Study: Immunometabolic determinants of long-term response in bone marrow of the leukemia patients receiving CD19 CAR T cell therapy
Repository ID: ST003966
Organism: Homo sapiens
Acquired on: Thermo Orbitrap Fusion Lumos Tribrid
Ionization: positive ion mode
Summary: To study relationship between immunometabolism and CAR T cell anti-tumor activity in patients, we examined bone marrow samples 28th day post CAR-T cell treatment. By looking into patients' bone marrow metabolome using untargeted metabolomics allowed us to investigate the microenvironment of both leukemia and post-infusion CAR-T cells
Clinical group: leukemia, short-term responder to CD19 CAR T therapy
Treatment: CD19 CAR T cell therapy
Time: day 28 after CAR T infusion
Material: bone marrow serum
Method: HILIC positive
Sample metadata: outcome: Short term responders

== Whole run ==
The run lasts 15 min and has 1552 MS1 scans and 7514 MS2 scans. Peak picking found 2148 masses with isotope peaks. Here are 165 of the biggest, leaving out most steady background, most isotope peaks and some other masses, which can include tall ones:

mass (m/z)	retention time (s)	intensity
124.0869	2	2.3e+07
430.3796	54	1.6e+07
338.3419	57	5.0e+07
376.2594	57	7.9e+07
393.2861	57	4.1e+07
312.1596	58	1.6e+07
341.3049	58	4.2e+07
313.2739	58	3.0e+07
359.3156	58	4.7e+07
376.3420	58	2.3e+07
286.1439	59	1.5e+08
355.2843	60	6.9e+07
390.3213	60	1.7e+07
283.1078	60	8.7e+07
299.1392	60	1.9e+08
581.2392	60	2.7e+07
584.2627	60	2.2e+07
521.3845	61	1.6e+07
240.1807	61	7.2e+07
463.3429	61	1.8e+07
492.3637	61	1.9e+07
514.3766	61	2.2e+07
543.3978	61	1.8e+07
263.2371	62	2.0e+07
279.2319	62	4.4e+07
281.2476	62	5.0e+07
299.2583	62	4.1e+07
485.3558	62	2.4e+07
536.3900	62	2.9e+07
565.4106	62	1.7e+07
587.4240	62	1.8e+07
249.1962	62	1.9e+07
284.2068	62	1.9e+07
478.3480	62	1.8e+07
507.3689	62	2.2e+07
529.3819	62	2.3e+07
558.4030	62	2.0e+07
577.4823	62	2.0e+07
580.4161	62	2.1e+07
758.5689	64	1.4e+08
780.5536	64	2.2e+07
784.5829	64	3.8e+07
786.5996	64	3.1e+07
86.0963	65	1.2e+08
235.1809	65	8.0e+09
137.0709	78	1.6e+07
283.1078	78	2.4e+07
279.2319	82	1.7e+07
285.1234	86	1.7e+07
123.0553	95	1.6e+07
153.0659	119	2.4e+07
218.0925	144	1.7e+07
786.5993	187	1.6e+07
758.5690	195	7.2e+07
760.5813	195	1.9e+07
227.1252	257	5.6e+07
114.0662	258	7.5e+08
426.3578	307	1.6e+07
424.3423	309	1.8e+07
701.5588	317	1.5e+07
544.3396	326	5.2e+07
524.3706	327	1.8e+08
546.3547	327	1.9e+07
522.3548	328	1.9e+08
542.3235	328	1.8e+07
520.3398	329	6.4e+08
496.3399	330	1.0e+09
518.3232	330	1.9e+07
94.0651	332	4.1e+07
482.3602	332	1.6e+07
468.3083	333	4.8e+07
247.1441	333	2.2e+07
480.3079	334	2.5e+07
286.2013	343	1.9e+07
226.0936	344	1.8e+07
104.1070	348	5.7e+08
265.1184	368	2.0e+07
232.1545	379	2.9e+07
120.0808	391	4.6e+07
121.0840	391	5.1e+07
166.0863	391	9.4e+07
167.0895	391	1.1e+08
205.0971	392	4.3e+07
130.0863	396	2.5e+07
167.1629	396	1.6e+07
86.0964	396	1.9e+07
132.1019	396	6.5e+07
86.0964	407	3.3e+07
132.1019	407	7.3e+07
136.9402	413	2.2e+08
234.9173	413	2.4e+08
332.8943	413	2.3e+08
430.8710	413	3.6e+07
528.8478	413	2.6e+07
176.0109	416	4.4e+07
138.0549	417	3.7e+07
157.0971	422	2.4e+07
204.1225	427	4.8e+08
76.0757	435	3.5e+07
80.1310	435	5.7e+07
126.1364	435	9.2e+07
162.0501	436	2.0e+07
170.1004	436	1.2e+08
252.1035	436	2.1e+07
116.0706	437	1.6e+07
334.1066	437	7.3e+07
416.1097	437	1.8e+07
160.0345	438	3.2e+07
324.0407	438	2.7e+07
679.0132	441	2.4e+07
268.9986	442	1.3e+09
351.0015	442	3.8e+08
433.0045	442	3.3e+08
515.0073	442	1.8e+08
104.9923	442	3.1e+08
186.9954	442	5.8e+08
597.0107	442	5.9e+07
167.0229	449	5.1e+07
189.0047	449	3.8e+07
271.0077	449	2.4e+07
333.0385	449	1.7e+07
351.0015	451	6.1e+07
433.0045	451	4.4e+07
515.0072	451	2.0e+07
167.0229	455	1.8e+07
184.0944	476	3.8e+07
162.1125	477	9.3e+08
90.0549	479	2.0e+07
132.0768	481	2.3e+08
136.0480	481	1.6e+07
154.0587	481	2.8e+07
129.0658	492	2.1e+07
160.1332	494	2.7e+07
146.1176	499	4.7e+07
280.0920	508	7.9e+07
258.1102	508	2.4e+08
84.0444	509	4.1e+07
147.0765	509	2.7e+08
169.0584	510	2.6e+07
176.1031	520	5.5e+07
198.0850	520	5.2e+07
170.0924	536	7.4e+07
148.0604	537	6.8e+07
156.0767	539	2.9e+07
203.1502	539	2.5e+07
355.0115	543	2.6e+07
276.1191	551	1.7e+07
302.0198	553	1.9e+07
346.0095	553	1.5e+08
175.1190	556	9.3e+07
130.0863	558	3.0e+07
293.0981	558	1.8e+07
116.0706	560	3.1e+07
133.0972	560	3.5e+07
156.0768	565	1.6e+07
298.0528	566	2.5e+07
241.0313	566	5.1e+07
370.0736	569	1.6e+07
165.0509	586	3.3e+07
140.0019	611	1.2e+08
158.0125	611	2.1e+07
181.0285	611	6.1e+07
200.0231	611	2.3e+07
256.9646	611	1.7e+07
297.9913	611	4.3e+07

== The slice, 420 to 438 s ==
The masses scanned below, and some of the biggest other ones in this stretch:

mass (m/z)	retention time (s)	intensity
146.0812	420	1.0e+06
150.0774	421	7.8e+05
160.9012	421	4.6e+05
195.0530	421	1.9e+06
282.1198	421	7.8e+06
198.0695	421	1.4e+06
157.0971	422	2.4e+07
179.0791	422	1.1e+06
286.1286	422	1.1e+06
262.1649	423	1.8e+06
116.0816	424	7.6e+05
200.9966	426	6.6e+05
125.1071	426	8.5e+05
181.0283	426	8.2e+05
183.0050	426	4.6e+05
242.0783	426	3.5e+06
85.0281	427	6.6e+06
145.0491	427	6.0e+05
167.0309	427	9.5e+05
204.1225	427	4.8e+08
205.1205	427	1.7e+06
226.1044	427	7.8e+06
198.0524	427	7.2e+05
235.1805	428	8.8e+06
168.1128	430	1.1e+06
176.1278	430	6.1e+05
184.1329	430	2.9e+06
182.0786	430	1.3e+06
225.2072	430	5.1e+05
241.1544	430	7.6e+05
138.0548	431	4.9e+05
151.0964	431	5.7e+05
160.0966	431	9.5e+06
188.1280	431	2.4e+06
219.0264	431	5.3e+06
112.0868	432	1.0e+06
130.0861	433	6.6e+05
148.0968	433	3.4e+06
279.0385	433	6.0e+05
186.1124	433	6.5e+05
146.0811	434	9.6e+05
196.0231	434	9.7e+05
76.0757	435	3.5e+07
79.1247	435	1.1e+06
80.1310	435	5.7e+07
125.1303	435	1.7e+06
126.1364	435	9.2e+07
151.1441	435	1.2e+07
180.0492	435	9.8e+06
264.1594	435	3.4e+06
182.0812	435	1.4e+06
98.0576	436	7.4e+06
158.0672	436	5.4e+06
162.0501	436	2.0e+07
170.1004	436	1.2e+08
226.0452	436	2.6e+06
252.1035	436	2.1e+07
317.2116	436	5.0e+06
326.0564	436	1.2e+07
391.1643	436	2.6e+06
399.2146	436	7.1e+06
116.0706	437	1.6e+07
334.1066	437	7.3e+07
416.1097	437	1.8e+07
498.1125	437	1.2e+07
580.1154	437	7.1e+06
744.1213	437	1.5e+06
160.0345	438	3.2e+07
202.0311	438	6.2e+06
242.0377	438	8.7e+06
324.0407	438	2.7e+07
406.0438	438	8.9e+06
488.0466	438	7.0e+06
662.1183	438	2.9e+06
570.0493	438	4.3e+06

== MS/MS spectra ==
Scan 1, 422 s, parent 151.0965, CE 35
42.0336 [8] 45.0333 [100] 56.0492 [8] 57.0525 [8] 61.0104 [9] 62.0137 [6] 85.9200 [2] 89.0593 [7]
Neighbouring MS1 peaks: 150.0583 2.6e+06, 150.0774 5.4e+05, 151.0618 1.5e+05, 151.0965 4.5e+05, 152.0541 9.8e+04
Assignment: [M+H]+ of C6H14O4; best candidate, uncertain: Triethylene glycol, OCCOCCOCCO. A better scan would help confirm this.
Peaks:
- m/z 45.0333 C2H5O+
- m/z 89.0593 C4H9O2+ (loss of C2H6O2)
Ranked candidates for C6H14O4 [M+H]+:
- Triethylene glycol, OCCOCCOCCO: 0.58
- 1-[1-(2-hydroxyethoxy)ethoxy]ethanol, CC(O)OC(C)OCCO: 0.04
- 1-[1-(1-hydroxyethoxy)ethoxy]ethanol, CC(O)OC(C)OC(C)O: 0.03
- something else: 0.35

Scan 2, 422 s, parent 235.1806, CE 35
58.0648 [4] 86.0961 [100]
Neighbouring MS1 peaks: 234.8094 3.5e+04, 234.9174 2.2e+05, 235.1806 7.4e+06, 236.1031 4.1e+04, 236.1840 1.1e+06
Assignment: Ion C14H23N2O+, likely [M+H]+ of C14H22N2O; structure open.
Peaks:
- m/z 86.0961 C5H12N+

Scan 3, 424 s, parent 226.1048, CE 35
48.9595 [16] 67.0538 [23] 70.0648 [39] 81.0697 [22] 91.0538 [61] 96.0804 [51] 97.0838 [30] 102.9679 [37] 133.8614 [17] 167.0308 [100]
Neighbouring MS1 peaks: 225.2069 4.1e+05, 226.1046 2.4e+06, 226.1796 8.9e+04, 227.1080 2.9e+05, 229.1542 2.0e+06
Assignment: [M+Na]+ of C9H17NO4; best candidate, uncertain: Acetylcarnitine, CC(=O)OC(CC(=O)O)C[N+](C)(C)C.
Peaks:
- m/z 67.0538 C5H7+
- m/z 70.0648 C4H8N+
- m/z 81.0697 C6H9+
- m/z 91.0538 C7H7+
- m/z 96.0804 C6H10N+
- m/z 167.0308 C6H8NaO4+ (loss of C3H9N)
Ranked candidates:
- Acetylcarnitine, CC(=O)OC(CC(=O)O)C[N+](C)(C)C as [M+Na]+: 0.58
- C[N+](C)(C)CC(CC(=O)[O-])CC(=O)O as [M+Na]+ (in silico): 0.03
- something else: 0.39

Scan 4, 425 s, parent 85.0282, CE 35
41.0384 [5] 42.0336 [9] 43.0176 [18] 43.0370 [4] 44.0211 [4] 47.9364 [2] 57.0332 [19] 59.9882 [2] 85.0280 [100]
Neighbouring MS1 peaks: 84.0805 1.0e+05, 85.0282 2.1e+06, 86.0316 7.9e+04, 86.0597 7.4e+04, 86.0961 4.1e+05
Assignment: Ion formula C4H5O2+; adduct and structure open. May be an in-source fragment.
Peaks:
- m/z 41.0384 C3H5+ (loss of CO2)
- m/z 43.0176 C2H3O+ (loss of C2H2O)
- m/z 57.0332 C3H5O+ (loss of CO)
- m/z 85.0280 precursor

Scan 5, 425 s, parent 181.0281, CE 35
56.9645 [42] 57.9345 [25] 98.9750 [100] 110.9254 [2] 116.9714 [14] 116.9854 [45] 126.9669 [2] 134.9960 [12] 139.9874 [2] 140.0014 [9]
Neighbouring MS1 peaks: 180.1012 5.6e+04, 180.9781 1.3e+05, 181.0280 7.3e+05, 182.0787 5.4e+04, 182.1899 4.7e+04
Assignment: Reads as inorganic or metal-containing ion.

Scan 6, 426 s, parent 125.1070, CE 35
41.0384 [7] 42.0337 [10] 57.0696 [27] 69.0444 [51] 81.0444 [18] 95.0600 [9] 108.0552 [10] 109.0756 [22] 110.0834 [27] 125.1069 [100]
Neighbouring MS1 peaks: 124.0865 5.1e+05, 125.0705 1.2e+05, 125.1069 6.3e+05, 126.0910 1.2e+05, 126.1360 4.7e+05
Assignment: Ion formula C7H13N2+; adduct and structure open.
Peaks:
- m/z 41.0384 C3H5+ (loss of C4H8N2)
- m/z 42.0337 C2H4N+ (loss of C5H9N)
- m/z 57.0696 C4H9+ (loss of C3H4N2)
- m/z 69.0444 C3H5N2+ (loss of C4H8)
- m/z 81.0444 C4H5N2+ (loss of C3H8)
- m/z 95.0600 C5H7N2+ (loss of C2H6)
- m/z 109.0756 C6H9N2+ (loss of CH4)
- m/z 125.1069 precursor

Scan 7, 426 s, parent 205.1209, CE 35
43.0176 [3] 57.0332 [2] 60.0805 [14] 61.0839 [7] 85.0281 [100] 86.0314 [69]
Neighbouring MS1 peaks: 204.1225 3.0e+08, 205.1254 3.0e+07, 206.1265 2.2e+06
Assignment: By mass alone: 85.0281 C4H5O2+, 60.0805 C3H10N+. Commonly read as 85.0281 (the acylcarnitine marker), though other structures fit. The spectrum may be mixed.

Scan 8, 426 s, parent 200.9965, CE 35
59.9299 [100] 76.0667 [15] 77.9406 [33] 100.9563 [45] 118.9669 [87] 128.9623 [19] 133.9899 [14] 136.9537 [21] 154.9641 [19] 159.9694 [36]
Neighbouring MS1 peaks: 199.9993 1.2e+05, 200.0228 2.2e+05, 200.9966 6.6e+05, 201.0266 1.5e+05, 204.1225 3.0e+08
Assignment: Reads as inorganic or metal-containing ion.

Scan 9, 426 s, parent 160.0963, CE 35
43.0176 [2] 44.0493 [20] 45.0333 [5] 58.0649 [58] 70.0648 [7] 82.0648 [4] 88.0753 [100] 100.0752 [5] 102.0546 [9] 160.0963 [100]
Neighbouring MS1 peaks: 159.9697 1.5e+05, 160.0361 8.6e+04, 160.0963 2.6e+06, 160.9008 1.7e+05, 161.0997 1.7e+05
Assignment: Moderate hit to Betonicine, C[N+]1(C)CC(O)CC1C(=O)[O-]; C7H13NO3 as [M+H]+. The formula is firmer than the structure.
Peaks:
- m/z 45.0333 C2H5O+
- m/z 58.0649 C3H8N+
- m/z 88.0753 C4H10NO+ (loss of C3H4O2)
- m/z 160.0963 precursor

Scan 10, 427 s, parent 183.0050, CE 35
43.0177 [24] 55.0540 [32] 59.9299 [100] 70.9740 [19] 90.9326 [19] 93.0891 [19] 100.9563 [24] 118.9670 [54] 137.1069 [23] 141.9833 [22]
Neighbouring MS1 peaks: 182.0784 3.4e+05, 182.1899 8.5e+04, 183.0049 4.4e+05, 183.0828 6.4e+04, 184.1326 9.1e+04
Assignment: Reads as inorganic or metal-containing ion.

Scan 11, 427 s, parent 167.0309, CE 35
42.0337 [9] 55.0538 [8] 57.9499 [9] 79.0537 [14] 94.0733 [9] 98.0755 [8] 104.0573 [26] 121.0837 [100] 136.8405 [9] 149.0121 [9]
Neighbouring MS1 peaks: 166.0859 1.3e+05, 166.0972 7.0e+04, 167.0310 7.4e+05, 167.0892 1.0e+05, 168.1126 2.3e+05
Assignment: Appears at about the same time as scan 3, whose fragments include this mass, so it may be a piece formed before the scan. From this scan alone: By mass alone: 55.0538 C4H7+.

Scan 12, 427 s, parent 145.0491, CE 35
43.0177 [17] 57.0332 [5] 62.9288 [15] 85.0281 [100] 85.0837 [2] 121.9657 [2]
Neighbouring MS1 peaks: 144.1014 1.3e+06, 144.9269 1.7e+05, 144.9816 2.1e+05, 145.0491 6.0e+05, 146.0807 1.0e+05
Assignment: Ion formula C6H9O4+; adduct and structure open.
Peaks:
- m/z 43.0177 C2H3O+
- m/z 57.0332 C3H5O+ (loss of C3H4O3)
- m/z 85.0281 C4H5O2+ (loss of C2H4O2)

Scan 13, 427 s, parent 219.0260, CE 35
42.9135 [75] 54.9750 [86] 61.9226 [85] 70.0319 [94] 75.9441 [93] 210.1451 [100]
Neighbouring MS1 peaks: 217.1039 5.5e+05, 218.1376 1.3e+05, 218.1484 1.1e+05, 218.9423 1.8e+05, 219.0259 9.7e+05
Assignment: Reads as inorganic or metal-containing ion.

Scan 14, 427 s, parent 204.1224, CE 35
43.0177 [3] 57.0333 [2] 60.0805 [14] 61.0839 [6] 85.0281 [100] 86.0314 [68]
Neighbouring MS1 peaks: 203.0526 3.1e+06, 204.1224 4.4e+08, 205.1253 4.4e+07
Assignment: Appears at about the same time as scan 3, and the two masses fit one molecule, C9H17NO4, as [M+Na]+ there and [M+H]+ here. So this ion is probably C9H18NO4+.
Peaks:
- m/z 60.0805 C3H10N+
- m/z 85.0281 C4H5O2+

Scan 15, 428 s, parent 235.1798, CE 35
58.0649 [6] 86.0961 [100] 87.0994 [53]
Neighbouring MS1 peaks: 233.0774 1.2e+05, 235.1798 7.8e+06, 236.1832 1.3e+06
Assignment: Ion C14H23N2O+, likely [M+H]+ of C14H22N2O; structure open.
Peaks:
- m/z 58.0649 C3H8N+
- m/z 86.0961 C5H12N+

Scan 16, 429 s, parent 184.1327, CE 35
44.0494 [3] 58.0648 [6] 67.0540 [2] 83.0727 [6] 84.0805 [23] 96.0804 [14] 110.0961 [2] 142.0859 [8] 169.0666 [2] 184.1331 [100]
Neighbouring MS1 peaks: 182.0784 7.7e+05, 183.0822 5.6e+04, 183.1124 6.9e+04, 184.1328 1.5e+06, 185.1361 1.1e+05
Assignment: Ion formula C10H18NO2+; adduct and structure open.
Peaks:
- m/z 44.0494 C2H6N+
- m/z 58.0648 C3H8N+
- m/z 67.0540 C5H7+
- m/z 84.0805 C5H10N+
- m/z 96.0804 C6H10N+ (loss of C4H8O2)
- m/z 110.0961 C7H12N+ (loss of C3H6O2)
- m/z 142.0859 C7H12NO2+ (loss of C3H6)
- m/z 184.1331 precursor

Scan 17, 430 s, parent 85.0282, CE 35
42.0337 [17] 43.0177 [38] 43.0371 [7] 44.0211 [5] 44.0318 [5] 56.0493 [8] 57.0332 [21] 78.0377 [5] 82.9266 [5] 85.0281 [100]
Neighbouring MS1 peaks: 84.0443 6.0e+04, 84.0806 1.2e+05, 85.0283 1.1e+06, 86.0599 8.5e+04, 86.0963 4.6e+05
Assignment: Ion formula C4H5O2+; adduct and structure open. May be an in-source fragment.
Peaks:
- m/z 43.0177 C2H3O+ (loss of C2H2O)
- m/z 57.0332 C3H5O+ (loss of CO)
- m/z 85.0281 precursor

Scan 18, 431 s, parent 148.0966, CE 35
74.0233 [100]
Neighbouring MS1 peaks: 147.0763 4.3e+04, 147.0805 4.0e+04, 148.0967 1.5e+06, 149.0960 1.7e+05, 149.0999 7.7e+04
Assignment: Ion formula C6H14NO3+; adduct and structure open.
Peaks:
- m/z 74.0233 C2H4NO2+ (loss of C4H10O)

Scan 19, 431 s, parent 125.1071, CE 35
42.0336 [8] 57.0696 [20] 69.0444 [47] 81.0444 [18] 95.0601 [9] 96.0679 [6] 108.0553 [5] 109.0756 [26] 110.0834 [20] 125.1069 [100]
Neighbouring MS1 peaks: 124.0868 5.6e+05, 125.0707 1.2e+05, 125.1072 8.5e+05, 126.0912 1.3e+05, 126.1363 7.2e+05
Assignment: Ion formula C7H13N2+; adduct and structure open. Class: Azoles.
Peaks:
- m/z 42.0336 C2H4N+ (loss of C5H9N)
- m/z 57.0696 C4H9+ (loss of C3H4N2)
- m/z 69.0444 C3H5N2+ (loss of C4H8)
- m/z 81.0444 C4H5N2+ (loss of C3H8)
- m/z 95.0601 C5H7N2+ (loss of C2H6)
- m/z 109.0756 C6H9N2+ (loss of CH4)
- m/z 125.1069 precursor

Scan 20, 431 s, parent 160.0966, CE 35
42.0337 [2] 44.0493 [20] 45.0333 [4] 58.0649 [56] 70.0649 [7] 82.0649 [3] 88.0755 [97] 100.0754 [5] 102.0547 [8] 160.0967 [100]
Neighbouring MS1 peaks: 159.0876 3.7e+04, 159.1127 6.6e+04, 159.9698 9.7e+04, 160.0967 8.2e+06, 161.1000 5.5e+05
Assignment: C7H13NO3, [M+H]+: Betonicine or an isomer (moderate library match). C[N+]1(C)CC(O)CC1C(=O)[O-].
Peaks:
- m/z 45.0333 C2H5O+
- m/z 58.0649 C3H8N+
- m/z 88.0755 C4H10NO+ (loss of C3H4O2)
- m/z 160.0967 precursor

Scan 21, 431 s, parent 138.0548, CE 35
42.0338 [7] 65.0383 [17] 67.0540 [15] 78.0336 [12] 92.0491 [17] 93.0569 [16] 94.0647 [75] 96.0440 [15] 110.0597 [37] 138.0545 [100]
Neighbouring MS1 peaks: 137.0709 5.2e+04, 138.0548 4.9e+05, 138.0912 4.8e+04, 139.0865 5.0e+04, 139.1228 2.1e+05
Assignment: Ion formula C7H8NO2+; adduct and structure open.
Peaks:
- m/z 42.0338 C2H4N+ (loss of C5H4O2)
- m/z 65.0383 C5H5+ (loss of C2H3NO2)
- m/z 67.0540 C5H7+ (loss of C2HNO2)
- m/z 78.0336 C5H4N+ (loss of C2H4O2)
- m/z 92.0491 C6H6N+ (loss of CH2O2)
- m/z 93.0569 C6H7N+•
- m/z 94.0647 C6H8N+ (loss of CO2)
- m/z 96.0440 C5H6NO+ (loss of C2H2O)
- m/z 110.0597 C6H8NO+ (loss of CO)
- m/z 138.0545 precursor

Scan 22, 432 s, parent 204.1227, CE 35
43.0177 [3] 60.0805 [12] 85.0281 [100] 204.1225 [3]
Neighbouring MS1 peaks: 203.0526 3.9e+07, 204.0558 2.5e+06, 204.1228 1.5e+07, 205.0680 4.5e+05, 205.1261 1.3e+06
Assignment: Comes out with scan 3, and the two masses fit one molecule, C9H17NO4, as [M+Na]+ there and [M+H]+ here. That would make the ion C9H18NO4+.
Peaks:
- m/z 60.0805 C3H10N+
- m/z 85.0281 C4H5O2+
- m/z 204.1225 precursor

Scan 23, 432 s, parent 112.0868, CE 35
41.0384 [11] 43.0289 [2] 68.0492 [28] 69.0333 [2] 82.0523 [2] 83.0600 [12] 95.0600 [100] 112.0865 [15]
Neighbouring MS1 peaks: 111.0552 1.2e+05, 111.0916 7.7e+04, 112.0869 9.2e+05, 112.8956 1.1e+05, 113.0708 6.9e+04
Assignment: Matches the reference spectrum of Histamine. Formula C5H9N3, ion [M+H]+, structure NCCc1c[nH]cn1.
Peaks:
- m/z 41.0384 C3H5+ (loss of C2H5N3)
- m/z 68.0492 C4H6N+ (loss of CH4N2)
- m/z 83.0600 C4H7N2+ (loss of CH3N)
- m/z 95.0600 C5H7N2+ (loss of NH3)
- m/z 112.0865 precursor

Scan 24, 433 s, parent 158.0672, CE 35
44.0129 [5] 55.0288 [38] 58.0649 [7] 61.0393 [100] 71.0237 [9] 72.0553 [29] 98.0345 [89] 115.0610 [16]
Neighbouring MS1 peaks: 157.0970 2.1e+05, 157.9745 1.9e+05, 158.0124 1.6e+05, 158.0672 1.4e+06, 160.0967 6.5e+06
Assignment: Ion C4H8N5O2+, likely [M+H]+ of C4H7N5O2; structure open.
Peaks:
- m/z 44.0129 CH2NO+
- m/z 55.0288 C2H3N2+
- m/z 71.0237 C2H3N2O+ (loss of C2H5N3O)
- m/z 98.0345 C3H4N3O+ (loss of CH4N2O)
Ranked candidates for C4H7N5O2 [M+H]+:
- NC(=O)NC1N=CNC(=O)N1 (in silico): 0.10
- NC(=O)NC1NC(=O)N=C1N (in silico): 0.04
- O=C1NNC2NC(=O)NC2N1 (in silico): 0.03
- something else: 0.83

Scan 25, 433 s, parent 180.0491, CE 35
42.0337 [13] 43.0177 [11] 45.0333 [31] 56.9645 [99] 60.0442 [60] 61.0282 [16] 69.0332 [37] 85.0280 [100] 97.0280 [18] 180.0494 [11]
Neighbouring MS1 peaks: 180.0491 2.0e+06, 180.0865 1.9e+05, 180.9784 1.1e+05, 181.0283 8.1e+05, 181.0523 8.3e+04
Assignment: Elutes with scan 24, and together they fit one molecule, C4H7N5O2, as [M+H]+ there and [M+Na]+ here. So this ion is probably C4H7N5NaO2+.
Peaks:
- m/z 42.0337 C2H4N+
- m/z 60.0442 C2H6NO+
- m/z 180.0494 precursor

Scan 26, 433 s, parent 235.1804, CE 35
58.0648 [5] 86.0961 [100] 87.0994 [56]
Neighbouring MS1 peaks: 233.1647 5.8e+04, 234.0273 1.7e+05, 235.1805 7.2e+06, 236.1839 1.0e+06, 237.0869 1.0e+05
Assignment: Ion C14H23N2O+, likely [M+H]+ of C14H22N2O; structure open. Class: Benzene and substituted derivatives.
Peaks:
- m/z 58.0648 C3H8N+
- m/z 86.0961 C5H12N+

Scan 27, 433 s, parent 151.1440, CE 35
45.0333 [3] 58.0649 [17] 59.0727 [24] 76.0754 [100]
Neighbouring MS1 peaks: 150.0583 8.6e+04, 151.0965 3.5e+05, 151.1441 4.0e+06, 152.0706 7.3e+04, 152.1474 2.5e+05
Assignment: Ion formula C6H19N2O2+; adduct and structure open.
Peaks:
- m/z 58.0649 C3H8N+
- m/z 76.0754 C3H10NO+ (loss of C3H9NO)

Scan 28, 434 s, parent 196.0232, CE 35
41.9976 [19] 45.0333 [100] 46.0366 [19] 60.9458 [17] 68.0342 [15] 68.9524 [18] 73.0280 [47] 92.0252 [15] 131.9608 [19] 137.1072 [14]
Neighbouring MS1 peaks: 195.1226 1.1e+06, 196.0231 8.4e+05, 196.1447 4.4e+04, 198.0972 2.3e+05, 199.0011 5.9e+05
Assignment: Ion C4H7KN5O2+, likely [M+K]+ of C4H7N5O2; structure open. Another ion of the same compound would help confirm this.
Peaks:
- m/z 41.9976 CNO+

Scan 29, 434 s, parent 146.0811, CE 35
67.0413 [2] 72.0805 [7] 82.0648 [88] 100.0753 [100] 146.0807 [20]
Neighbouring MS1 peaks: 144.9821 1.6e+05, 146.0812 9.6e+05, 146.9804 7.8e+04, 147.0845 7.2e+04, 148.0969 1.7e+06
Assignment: Ion formula C6H12NO3+; adduct and structure open.
Peaks:
- m/z 72.0805 C4H10N+ (loss of C2H2O3)
- m/z 82.0648 C5H8N+ (loss of CH2O2 + H2O)
- m/z 100.0753 C5H10NO+ (loss of CH2O2)
- m/z 146.0807 precursor

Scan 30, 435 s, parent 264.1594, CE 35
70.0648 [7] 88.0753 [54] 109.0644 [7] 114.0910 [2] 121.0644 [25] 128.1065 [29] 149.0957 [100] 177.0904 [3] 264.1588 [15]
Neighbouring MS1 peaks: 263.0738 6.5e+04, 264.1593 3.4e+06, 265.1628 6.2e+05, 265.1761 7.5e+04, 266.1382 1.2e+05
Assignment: Ion formula C15H22NO3+; adduct and structure open.
Peaks:
- m/z 70.0648 C4H8N+
- m/z 88.0753 C4H10NO+
- m/z 109.0644 C7H9O+
- m/z 121.0644 C8H9O+
- m/z 128.1065 C7H14NO+
- m/z 149.0957 C10H13O+
- m/z 264.1588 precursor

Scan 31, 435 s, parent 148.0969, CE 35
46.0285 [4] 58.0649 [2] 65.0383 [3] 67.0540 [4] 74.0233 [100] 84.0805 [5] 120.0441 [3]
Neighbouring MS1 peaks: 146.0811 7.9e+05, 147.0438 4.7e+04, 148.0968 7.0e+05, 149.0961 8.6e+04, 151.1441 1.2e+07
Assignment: Ion formula C6H14NO3+; adduct and structure open.
Peaks:
- m/z 74.0233 C2H4NO2+ (loss of C4H10O)
- m/z 84.0805 C5H10N+ (loss of CH2O2 + H2O)

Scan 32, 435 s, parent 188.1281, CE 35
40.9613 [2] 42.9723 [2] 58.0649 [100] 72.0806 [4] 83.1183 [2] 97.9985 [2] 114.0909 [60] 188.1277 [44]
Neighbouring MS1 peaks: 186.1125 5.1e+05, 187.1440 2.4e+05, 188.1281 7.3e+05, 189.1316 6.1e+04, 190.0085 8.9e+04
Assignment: Ion formula C9H18NO3+; adduct and structure open.
Peaks:
- m/z 58.0649 C3H8N+
- m/z 114.0909 C6H12NO+ (loss of C3H6O2)
- m/z 188.1277 precursor

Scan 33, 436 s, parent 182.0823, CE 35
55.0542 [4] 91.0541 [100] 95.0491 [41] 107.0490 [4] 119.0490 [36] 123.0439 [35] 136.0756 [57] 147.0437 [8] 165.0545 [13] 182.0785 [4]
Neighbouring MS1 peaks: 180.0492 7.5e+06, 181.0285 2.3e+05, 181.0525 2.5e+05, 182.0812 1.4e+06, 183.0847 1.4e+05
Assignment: Neutral losses: NH3 to 165.0545, CH2O2 to 136.0756. By mass alone: 136.0756 C8H10NO+, 123.0439 C7H7O2+, 95.0491 C6H7O+, 91.0541 C7H7+. Commonly read as 136.0756 (tyrosine immonium), 91.0541 (benzyl or tropylium), though other structures fit.

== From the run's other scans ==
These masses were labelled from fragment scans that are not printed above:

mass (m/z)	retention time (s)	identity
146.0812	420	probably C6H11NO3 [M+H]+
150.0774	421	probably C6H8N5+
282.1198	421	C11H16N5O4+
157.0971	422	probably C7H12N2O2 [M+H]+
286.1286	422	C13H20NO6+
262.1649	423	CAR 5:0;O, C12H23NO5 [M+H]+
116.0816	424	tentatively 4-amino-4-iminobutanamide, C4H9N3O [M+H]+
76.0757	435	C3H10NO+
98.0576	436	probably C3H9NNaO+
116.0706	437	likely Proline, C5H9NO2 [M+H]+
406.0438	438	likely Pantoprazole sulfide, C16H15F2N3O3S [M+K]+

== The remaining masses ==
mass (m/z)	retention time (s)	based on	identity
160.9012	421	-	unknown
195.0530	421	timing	probably [M+K]+ of the molecule that gives 157.0971 (C7H12N2O2)
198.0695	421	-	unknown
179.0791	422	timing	probably [M+Na]+ of the molecule that gives 157.0971 (C7H12N2O2)
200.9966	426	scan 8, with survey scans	probably an isotope peak of 199.0011
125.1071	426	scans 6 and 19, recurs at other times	C7H13N2+ (perhaps background, or a peak's tail)
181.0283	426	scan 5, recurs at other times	probably an inorganic or metal-containing ion (perhaps background, or a peak's tail)
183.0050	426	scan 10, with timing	probably [M+K]+ of the molecule that gives 145.0491 (C6H8O4)
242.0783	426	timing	probably [M+K]+ of the molecule that gives 226.1044 (tentatively Acetylcarnitine)
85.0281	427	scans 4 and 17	probably C4H5O2+
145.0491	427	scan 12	C6H9O4+, which with 183.0050 fits [M+H]+ of C6H8O4
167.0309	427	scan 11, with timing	probably an in-source fragment of the molecule that gives 226.1044 (tentatively Acetylcarnitine)
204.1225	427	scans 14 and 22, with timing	probably [M+H]+ of the molecule that gives 226.1044 (tentatively Acetylcarnitine)
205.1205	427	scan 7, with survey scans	probably an isotope peak of 204.1225
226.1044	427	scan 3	tentatively Acetylcarnitine, C9H17NO4 [M+Na]+
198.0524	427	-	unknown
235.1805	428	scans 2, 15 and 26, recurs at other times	probably C14H22N2O [M+H]+ (perhaps background, or a peak's tail)
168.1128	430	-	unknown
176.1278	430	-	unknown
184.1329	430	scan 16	C10H18NO2+
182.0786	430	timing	probably [M+Na]+ of the molecule that gives 160.0966 (tentatively Betonicine or an isomer)
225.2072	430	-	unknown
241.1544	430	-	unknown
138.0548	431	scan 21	C7H8NO2+
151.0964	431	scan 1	tentatively Triethylene glycol, C6H14O4 [M+H]+, usually a lab contaminant
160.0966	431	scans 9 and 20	tentatively Betonicine or an isomer, C7H13NO3 [M+H]+
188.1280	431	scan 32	C9H18NO3+
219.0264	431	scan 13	probably an inorganic or metal-containing ion
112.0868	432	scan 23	putatively Histamine, C5H9N3 [M+H]+
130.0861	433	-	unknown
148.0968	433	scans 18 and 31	C6H14NO3+
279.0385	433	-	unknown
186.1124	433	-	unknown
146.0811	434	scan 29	C6H12NO3+
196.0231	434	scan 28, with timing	probably [M+K]+ of the molecule that gives 180.0492 (C4H7N5O2)
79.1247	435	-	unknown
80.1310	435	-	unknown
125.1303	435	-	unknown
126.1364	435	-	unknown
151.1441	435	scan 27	C6H19N2O2+
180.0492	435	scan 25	probably C4H7N5O2 [M+Na]+
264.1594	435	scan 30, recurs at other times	C15H22NO3+ (perhaps background, or a peak's tail)
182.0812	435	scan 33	unknown
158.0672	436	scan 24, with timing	probably [M+H]+ of the molecule that gives 180.0492 (C4H7N5O2)
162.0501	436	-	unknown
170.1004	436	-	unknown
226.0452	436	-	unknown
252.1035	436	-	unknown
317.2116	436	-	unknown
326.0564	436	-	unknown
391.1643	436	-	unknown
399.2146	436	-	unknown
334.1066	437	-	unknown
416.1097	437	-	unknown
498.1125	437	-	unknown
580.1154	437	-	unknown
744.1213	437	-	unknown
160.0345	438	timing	probably [M+2Na-H]+ of the molecule that gives 116.0706 (likely Proline)
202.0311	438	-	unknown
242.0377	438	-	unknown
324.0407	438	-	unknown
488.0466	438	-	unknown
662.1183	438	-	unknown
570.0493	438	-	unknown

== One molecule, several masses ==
- At 422 s, 3 masses probably come from one molecule, C7H12N2O2: 157.0971 [M+H]+, 179.0791 [M+Na]+ and 195.0530 [M+K]+.
- At 427 s, 4 masses probably come from one molecule, tentatively Acetylcarnitine (C9H17NO4): 226.1044 [M+Na]+, 204.1225 [M+H]+, 242.0783 [M+K]+ and 167.0309 fragment.
- At 427 s, 2 masses probably come from one molecule, C6H8O4: 145.0491 [M+H]+ and 183.0050 [M+K]+.
- At 431 s, 2 masses probably come from one molecule, tentatively Betonicine or an isomer (C7H13NO3): 160.0966 [M+H]+ and 182.0786 [M+Na]+.
- At 435 s, 3 masses probably come from one molecule, C4H7N5O2: 180.0492 [M+Na]+, 158.0672 [M+H]+ and 196.0231 [M+K]+.
- At 437 s, 2 masses probably come from one molecule, likely Proline (C5H9NO2): 116.0706 [M+H]+ and 160.0345 [M+2Na-H]+.